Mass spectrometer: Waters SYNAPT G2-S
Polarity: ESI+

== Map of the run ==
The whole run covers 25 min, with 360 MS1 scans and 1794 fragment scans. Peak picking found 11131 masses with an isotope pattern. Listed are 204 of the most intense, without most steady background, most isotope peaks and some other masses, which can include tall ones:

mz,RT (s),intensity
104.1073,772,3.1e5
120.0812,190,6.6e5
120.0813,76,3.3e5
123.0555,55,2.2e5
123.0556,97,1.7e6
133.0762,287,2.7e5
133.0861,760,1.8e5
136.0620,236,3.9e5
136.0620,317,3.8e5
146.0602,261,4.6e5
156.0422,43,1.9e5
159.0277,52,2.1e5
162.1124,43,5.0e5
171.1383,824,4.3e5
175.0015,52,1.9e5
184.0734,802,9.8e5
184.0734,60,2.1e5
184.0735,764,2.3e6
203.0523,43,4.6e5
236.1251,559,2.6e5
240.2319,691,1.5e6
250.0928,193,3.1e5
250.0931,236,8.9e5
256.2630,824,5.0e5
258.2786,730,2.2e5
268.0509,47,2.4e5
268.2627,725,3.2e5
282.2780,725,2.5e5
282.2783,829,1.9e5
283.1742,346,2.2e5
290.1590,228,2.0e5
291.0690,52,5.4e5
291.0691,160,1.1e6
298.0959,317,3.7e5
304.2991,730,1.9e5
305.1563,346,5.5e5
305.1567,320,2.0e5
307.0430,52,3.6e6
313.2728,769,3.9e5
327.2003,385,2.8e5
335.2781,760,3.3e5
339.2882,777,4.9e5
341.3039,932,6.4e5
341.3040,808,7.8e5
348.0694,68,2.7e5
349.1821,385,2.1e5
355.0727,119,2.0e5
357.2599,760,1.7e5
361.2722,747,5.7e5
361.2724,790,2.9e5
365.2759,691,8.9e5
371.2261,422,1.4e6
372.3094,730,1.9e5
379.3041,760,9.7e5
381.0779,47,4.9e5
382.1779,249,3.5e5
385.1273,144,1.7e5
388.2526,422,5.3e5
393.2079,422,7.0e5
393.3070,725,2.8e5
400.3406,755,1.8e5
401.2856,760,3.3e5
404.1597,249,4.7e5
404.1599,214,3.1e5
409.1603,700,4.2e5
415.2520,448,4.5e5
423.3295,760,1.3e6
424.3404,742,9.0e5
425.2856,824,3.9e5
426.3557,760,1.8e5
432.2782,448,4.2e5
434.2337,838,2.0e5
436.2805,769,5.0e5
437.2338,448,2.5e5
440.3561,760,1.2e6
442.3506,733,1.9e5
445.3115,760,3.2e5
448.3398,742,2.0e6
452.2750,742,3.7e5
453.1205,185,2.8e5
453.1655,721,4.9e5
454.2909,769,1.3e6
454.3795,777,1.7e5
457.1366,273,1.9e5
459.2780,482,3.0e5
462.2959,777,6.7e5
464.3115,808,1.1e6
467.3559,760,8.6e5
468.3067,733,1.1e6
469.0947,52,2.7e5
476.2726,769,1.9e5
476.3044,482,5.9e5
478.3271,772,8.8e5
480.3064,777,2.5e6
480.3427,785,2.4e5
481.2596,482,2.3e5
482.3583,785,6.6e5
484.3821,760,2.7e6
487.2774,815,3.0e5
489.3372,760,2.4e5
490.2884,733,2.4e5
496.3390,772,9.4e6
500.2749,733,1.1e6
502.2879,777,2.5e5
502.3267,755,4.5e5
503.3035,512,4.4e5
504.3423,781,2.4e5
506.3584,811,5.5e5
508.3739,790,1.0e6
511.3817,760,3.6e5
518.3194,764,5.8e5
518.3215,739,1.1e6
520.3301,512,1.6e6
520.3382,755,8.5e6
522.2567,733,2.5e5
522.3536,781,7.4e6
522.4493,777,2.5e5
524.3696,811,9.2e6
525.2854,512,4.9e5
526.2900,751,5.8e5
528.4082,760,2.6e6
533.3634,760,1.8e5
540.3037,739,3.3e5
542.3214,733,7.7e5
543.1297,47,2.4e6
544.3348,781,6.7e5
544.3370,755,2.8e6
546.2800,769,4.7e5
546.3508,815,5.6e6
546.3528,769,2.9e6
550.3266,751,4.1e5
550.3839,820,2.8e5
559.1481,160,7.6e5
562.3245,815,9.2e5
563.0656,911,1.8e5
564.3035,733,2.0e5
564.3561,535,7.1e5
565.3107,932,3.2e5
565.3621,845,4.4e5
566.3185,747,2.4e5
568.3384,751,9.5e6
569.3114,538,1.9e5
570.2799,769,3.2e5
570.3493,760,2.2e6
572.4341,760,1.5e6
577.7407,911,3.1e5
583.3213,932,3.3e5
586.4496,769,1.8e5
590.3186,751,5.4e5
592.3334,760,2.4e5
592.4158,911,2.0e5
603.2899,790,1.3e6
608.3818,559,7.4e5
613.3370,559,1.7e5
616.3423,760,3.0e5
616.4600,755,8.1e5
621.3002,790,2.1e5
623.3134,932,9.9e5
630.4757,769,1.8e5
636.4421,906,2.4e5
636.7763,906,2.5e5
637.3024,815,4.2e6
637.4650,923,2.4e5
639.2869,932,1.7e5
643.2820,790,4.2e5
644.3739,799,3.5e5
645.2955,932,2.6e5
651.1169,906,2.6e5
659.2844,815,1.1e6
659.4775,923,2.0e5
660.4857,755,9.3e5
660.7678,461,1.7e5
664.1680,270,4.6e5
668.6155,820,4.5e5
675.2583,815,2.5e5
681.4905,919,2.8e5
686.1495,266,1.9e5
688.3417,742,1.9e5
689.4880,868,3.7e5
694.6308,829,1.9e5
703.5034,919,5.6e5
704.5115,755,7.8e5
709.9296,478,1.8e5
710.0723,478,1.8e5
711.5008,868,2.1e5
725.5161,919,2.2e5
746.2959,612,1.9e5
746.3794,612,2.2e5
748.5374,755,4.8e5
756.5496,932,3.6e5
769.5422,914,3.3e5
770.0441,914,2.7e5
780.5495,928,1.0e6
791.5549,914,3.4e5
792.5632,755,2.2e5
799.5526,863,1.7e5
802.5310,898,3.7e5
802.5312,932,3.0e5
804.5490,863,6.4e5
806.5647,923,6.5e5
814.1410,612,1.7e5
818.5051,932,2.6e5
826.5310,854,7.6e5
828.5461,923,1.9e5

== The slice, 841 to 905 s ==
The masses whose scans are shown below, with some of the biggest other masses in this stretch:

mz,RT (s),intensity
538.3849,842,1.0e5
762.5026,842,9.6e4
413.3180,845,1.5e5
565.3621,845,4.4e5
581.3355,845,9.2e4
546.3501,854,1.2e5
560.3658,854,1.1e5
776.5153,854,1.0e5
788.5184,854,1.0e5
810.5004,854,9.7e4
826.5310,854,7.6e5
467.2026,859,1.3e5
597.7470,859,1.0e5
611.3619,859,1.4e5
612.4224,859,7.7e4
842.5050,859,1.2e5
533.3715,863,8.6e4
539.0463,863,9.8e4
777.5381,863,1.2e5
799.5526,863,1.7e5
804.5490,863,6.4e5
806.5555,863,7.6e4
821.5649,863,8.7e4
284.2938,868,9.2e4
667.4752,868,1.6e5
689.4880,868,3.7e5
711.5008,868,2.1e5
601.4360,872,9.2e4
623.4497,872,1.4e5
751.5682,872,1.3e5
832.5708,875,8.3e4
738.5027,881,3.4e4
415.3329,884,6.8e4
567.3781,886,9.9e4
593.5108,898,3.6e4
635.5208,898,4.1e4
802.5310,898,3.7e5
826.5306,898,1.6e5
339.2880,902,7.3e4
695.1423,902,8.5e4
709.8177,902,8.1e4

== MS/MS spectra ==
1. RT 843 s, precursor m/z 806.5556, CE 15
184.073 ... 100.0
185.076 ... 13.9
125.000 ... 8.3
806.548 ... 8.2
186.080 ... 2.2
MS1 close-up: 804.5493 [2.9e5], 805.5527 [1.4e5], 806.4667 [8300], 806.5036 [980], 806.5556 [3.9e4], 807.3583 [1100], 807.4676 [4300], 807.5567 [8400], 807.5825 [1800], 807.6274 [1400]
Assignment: Likely the lipid PC 38:7 (C46H78NO8P, [M+H]+). The selected precursor is its M+2 isotope peak. Estimated probability 0.90.

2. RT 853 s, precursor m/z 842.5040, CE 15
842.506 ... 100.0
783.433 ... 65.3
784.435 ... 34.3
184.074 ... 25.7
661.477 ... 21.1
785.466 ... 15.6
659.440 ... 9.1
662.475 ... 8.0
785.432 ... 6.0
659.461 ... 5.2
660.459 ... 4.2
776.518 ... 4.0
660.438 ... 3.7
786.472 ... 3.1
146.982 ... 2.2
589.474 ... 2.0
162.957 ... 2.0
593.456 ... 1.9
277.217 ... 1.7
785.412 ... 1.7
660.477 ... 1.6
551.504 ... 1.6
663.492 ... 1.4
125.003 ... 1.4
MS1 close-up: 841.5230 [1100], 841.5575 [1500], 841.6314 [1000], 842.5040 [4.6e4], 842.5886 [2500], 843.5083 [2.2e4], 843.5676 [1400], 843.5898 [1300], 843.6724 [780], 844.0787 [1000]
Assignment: Likely the lipid PC 38:7 (C46H78NO8P, [M+K]+). This ion alone may not settle the call. Estimated probability 0.78.
Peak assignments:
842.506 = precursor
784.435 = C42H68KNO8P+ (C4H10 lost)
783.433 = C43H69KO8P+ (C3H9N lost)
659.440 = C34H69KO7P+

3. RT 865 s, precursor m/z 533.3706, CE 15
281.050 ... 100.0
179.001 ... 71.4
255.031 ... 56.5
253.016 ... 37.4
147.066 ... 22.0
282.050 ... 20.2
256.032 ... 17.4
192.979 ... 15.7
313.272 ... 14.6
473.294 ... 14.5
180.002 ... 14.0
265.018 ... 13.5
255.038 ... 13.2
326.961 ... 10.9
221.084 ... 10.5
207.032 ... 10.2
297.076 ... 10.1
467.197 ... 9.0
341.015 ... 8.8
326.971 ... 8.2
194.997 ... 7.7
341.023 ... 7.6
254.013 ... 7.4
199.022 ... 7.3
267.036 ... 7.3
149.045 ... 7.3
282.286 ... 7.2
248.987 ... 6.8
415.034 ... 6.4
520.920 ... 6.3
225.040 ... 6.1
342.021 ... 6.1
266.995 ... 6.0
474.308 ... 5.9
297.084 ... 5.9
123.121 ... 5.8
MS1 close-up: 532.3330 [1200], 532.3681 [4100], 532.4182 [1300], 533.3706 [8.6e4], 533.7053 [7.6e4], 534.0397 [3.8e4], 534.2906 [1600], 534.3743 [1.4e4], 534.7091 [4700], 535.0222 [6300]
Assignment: Likely siloxane background ion. This scan alone may not settle the call. Estimated probability 0.93. The spectrum may be mixed.

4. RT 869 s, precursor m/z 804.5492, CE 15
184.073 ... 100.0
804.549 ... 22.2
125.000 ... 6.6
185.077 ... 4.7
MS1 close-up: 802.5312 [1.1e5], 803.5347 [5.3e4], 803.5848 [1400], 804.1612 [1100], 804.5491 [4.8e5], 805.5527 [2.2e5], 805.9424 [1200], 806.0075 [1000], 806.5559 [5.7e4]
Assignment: This mass peaks at the same time as that of scan 2, and together they fit one molecule, C46H78NO8P, as [M+K]+ there and [M+H]+ here. Lipid PC 38:7 (C46H78NO8P, [M+H]+); chains and positions are not fixed. Estimated probability 1.00.
Peak assignments:
804.549 = precursor
184.073 = C5H15NO4P+
125.000 = C2H6O4P+

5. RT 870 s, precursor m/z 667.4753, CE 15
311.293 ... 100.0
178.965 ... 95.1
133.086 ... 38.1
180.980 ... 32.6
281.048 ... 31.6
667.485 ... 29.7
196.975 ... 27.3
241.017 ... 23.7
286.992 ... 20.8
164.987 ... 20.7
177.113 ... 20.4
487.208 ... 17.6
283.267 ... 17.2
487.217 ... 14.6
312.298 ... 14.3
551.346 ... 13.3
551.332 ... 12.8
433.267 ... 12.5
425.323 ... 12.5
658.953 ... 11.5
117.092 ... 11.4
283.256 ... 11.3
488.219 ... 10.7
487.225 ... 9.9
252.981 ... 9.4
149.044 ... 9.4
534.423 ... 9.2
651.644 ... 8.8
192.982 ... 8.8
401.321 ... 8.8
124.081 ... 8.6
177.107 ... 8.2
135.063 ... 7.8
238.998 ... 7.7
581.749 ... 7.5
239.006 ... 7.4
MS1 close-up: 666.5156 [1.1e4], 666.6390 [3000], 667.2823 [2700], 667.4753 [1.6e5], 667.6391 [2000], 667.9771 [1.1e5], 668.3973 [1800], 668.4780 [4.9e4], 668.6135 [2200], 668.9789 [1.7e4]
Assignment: Small ions: 133.086 C6H13O3+. Possible markers: 133.086 (polyethylene glycol unit). No confident formula. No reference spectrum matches.

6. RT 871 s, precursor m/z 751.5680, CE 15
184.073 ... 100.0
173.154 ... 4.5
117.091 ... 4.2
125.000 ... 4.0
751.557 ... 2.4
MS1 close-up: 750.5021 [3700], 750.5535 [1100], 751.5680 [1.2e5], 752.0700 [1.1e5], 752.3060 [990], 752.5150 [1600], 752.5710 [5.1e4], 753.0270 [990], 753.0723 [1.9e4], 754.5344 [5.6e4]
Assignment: Likely multiply charged ion. This ion alone may not settle the call. Estimated probability 0.90. The spectrum may be mixed.

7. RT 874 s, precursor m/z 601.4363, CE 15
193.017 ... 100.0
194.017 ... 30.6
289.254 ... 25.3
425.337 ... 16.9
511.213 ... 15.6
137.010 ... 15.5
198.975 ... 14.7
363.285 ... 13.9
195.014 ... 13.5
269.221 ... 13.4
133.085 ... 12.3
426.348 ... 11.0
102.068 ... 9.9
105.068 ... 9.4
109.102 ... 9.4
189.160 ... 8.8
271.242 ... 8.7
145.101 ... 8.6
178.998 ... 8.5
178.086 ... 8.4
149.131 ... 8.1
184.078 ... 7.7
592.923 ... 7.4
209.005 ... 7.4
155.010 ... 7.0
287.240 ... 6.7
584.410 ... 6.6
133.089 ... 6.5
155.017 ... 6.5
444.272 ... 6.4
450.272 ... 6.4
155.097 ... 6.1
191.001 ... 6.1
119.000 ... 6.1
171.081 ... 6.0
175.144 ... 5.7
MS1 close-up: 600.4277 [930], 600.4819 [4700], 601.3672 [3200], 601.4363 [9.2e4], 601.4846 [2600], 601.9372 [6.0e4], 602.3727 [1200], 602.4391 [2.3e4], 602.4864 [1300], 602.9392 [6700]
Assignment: Small ions: 145.101 C11H13+, 109.102 C8H13+. No confident formula. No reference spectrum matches.

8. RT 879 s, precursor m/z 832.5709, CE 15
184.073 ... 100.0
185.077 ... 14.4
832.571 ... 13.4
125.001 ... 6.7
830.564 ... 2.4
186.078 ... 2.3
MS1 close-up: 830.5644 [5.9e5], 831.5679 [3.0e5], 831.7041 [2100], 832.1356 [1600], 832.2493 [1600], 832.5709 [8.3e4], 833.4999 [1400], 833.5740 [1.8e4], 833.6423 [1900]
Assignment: Tentative composition C46H82NNaO8P+. Estimated probability 0.87. Likely class: Glycerophospholipids. The selected precursor is its M+2 isotope peak.

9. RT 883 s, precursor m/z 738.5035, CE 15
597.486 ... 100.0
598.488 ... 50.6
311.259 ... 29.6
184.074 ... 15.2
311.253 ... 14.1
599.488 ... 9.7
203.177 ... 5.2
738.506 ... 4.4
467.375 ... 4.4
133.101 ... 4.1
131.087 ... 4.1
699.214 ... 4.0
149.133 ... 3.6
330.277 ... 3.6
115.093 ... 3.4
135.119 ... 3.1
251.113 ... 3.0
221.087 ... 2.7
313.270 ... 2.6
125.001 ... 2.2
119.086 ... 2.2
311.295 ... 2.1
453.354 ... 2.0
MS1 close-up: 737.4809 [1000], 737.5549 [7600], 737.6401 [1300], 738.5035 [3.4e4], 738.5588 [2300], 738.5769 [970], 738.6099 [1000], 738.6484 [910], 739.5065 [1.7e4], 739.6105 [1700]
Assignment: The ion is C41H73NO8P+.

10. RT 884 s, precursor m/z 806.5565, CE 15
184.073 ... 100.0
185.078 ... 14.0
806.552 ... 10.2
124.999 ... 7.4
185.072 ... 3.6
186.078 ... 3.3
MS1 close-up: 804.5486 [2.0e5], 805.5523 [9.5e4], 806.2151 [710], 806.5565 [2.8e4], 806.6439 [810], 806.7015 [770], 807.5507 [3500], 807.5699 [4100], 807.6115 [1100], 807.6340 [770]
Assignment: Likely the lipid PC 38:7 (C46H78NO8P, [M+H]+). The selected precursor is its M+2 isotope peak. Estimated probability 0.85.

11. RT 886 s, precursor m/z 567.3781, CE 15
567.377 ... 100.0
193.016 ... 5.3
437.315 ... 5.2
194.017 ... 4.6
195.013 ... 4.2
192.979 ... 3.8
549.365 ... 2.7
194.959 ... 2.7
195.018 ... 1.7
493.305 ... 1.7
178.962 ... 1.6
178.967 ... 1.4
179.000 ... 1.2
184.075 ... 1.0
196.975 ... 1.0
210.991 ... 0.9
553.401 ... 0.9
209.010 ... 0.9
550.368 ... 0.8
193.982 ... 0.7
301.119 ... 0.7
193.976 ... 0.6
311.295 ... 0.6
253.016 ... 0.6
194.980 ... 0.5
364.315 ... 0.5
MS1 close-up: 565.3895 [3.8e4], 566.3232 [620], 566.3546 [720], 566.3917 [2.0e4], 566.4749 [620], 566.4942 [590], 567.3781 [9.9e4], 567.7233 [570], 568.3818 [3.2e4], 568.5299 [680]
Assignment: Candidate ion formulas, none certain: C26H55N4O7S+, score 0.31. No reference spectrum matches.

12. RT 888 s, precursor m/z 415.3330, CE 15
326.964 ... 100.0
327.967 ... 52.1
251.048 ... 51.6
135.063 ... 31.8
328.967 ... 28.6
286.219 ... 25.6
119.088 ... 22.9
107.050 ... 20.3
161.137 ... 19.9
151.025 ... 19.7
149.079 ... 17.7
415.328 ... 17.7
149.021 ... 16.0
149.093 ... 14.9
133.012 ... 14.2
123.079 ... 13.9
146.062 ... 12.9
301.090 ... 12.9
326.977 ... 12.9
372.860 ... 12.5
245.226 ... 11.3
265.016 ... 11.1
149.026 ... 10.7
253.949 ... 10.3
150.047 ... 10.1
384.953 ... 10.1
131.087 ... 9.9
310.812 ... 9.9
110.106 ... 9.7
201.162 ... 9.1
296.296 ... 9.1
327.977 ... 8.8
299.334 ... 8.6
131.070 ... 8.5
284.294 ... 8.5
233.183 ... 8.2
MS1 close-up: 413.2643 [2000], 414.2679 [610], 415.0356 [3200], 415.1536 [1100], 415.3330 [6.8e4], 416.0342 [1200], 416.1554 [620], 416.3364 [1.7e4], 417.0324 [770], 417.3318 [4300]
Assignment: Small ions: 107.050 C7H7O+. No confident formula. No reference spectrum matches.

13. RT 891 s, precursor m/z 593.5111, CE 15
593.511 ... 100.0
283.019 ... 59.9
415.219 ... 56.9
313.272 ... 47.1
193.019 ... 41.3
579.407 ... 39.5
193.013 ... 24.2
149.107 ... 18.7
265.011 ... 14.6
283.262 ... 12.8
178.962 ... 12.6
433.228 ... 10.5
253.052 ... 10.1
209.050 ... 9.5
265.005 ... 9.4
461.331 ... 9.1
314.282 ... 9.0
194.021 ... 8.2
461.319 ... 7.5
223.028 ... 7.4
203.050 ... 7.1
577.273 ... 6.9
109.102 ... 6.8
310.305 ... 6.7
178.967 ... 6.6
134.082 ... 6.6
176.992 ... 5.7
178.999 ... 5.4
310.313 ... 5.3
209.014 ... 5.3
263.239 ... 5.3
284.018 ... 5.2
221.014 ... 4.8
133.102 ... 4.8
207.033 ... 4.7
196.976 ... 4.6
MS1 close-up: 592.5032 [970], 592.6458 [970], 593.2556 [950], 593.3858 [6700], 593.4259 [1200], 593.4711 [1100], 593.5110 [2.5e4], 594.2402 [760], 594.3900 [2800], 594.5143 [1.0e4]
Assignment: Small ions: 149.107 C9H13N2+, 133.102 C10H13+, 109.102 C8H13+. No confident formula. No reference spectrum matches.

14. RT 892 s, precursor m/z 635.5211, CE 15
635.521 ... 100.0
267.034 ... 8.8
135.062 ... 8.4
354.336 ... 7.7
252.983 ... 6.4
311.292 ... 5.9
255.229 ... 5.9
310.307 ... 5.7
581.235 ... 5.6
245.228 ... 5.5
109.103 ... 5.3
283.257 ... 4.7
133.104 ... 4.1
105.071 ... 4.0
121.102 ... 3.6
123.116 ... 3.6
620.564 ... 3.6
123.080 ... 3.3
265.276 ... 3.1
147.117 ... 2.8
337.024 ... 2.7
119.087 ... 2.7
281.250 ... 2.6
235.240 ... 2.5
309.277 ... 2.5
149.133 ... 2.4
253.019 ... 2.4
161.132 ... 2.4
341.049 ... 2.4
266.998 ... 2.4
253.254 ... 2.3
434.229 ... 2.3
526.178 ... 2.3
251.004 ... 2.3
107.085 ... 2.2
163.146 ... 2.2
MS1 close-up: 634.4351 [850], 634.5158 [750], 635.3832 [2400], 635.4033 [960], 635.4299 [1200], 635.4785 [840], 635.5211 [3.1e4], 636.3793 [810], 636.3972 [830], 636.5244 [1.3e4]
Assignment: Tentative composition C39H71O6+. This scan alone may not settle the call.

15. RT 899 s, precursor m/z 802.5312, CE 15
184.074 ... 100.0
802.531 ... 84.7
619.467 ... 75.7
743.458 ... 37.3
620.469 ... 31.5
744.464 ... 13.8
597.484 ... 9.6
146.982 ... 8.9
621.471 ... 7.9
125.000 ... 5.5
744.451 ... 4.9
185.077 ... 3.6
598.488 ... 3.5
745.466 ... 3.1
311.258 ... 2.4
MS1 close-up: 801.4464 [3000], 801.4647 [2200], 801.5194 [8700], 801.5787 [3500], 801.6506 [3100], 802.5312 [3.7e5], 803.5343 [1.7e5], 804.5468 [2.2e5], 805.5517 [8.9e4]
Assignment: The ion is C44H78NNaO8P+. Estimated probability 0.94. Likely class: Glycerophospholipids.
Peak assignments:
802.531 = precursor
146.982 = C2H5NaO4P+

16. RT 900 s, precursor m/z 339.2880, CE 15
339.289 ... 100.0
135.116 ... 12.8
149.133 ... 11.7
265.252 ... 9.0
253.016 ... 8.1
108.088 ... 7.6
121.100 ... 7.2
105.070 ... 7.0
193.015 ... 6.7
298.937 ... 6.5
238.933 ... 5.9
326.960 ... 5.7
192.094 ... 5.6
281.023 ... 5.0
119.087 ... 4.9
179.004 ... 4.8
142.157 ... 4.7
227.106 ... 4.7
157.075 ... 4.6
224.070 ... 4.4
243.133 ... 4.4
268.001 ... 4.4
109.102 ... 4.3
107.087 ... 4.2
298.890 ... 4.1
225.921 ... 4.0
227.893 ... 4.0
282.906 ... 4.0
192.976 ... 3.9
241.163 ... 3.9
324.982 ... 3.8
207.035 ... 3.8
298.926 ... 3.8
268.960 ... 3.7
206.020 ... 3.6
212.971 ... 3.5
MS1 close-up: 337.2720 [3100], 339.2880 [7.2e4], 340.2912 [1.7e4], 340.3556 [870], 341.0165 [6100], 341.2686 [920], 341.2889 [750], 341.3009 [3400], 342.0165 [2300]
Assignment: Tentative composition C21H39O3+.

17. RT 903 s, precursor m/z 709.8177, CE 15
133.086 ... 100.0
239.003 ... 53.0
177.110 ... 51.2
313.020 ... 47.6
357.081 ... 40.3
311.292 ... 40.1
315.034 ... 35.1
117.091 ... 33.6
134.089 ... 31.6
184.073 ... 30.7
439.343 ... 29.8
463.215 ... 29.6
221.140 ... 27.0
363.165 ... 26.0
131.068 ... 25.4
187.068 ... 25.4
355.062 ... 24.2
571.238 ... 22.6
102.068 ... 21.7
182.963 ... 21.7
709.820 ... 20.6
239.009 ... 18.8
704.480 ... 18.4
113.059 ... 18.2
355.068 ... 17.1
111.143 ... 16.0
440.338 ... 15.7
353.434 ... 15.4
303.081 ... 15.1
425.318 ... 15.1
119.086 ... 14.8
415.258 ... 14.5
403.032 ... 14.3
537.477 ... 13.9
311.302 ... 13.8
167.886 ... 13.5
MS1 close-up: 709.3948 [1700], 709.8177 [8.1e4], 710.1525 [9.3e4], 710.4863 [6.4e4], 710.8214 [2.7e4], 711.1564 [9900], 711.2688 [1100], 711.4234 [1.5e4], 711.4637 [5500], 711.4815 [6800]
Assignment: Small ions: 119.086 C9H11+, 117.091 C6H13O2+. No confident formula. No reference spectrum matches. The spectrum may be mixed.

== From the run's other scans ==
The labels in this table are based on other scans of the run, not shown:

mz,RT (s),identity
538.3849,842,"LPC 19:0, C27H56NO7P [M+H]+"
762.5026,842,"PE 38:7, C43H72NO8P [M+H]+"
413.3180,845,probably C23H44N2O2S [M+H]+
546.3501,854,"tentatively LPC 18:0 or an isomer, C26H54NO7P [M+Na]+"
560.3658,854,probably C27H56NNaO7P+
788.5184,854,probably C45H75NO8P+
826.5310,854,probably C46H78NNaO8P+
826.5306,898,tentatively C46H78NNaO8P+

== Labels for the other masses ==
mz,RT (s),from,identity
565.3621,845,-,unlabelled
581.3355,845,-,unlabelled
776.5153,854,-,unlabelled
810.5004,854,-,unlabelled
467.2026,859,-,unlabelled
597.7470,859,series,"likely an ethoxylated polymer, one of a series 44.026 Da apart in neutral mass"
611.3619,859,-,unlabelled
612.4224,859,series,"likely an ethoxylated polymer, one of a series 44.026 Da apart in neutral mass"
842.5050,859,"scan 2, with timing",probably [M+K]+ of the molecule that gives 804.5490 (PC 38:7)
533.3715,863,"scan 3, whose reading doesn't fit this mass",unlabelled
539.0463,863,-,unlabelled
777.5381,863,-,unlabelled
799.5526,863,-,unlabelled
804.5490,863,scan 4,"PC 38:7, C46H78NO8P [M+H]+"
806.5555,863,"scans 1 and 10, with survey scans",probably an isotope peak of 804.5490
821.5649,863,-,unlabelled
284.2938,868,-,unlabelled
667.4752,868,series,"likely an ethoxylated polymer, one of a series 44.026 Da apart in neutral mass"
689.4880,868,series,"likely an ethoxylated polymer, one of a series 44.026 Da apart in neutral mass"
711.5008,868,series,"likely an ethoxylated polymer, one of a series 44.026 Da apart in neutral mass"
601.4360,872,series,"likely an ethoxylated polymer, one of a series 44.026 Da apart in neutral mass"
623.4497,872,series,"likely an ethoxylated polymer, one of a series 44.026 Da apart in neutral mass"
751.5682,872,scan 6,probably a multiply charged ion
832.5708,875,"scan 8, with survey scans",probably an isotope peak of 830.5646
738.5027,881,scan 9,probably C41H73NO8P+
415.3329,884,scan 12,unlabelled
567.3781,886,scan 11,unlabelled
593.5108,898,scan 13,unlabelled
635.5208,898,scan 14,tentatively C39H71O6+
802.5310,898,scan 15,C44H78NNaO8P+
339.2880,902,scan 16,tentatively C21H39O3+
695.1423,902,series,"likely an ethoxylated polymer, one of a series 44.026 Da apart in neutral mass"
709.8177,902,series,"likely an ethoxylated polymer, one of a series 44.026 Da apart in neutral mass"

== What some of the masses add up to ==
- At 863 s, 2 masses probably come from one molecule, PC 38:7 (C46H78NO8P): 804.5490 [M+H]+ and 842.5050 [M+K]+.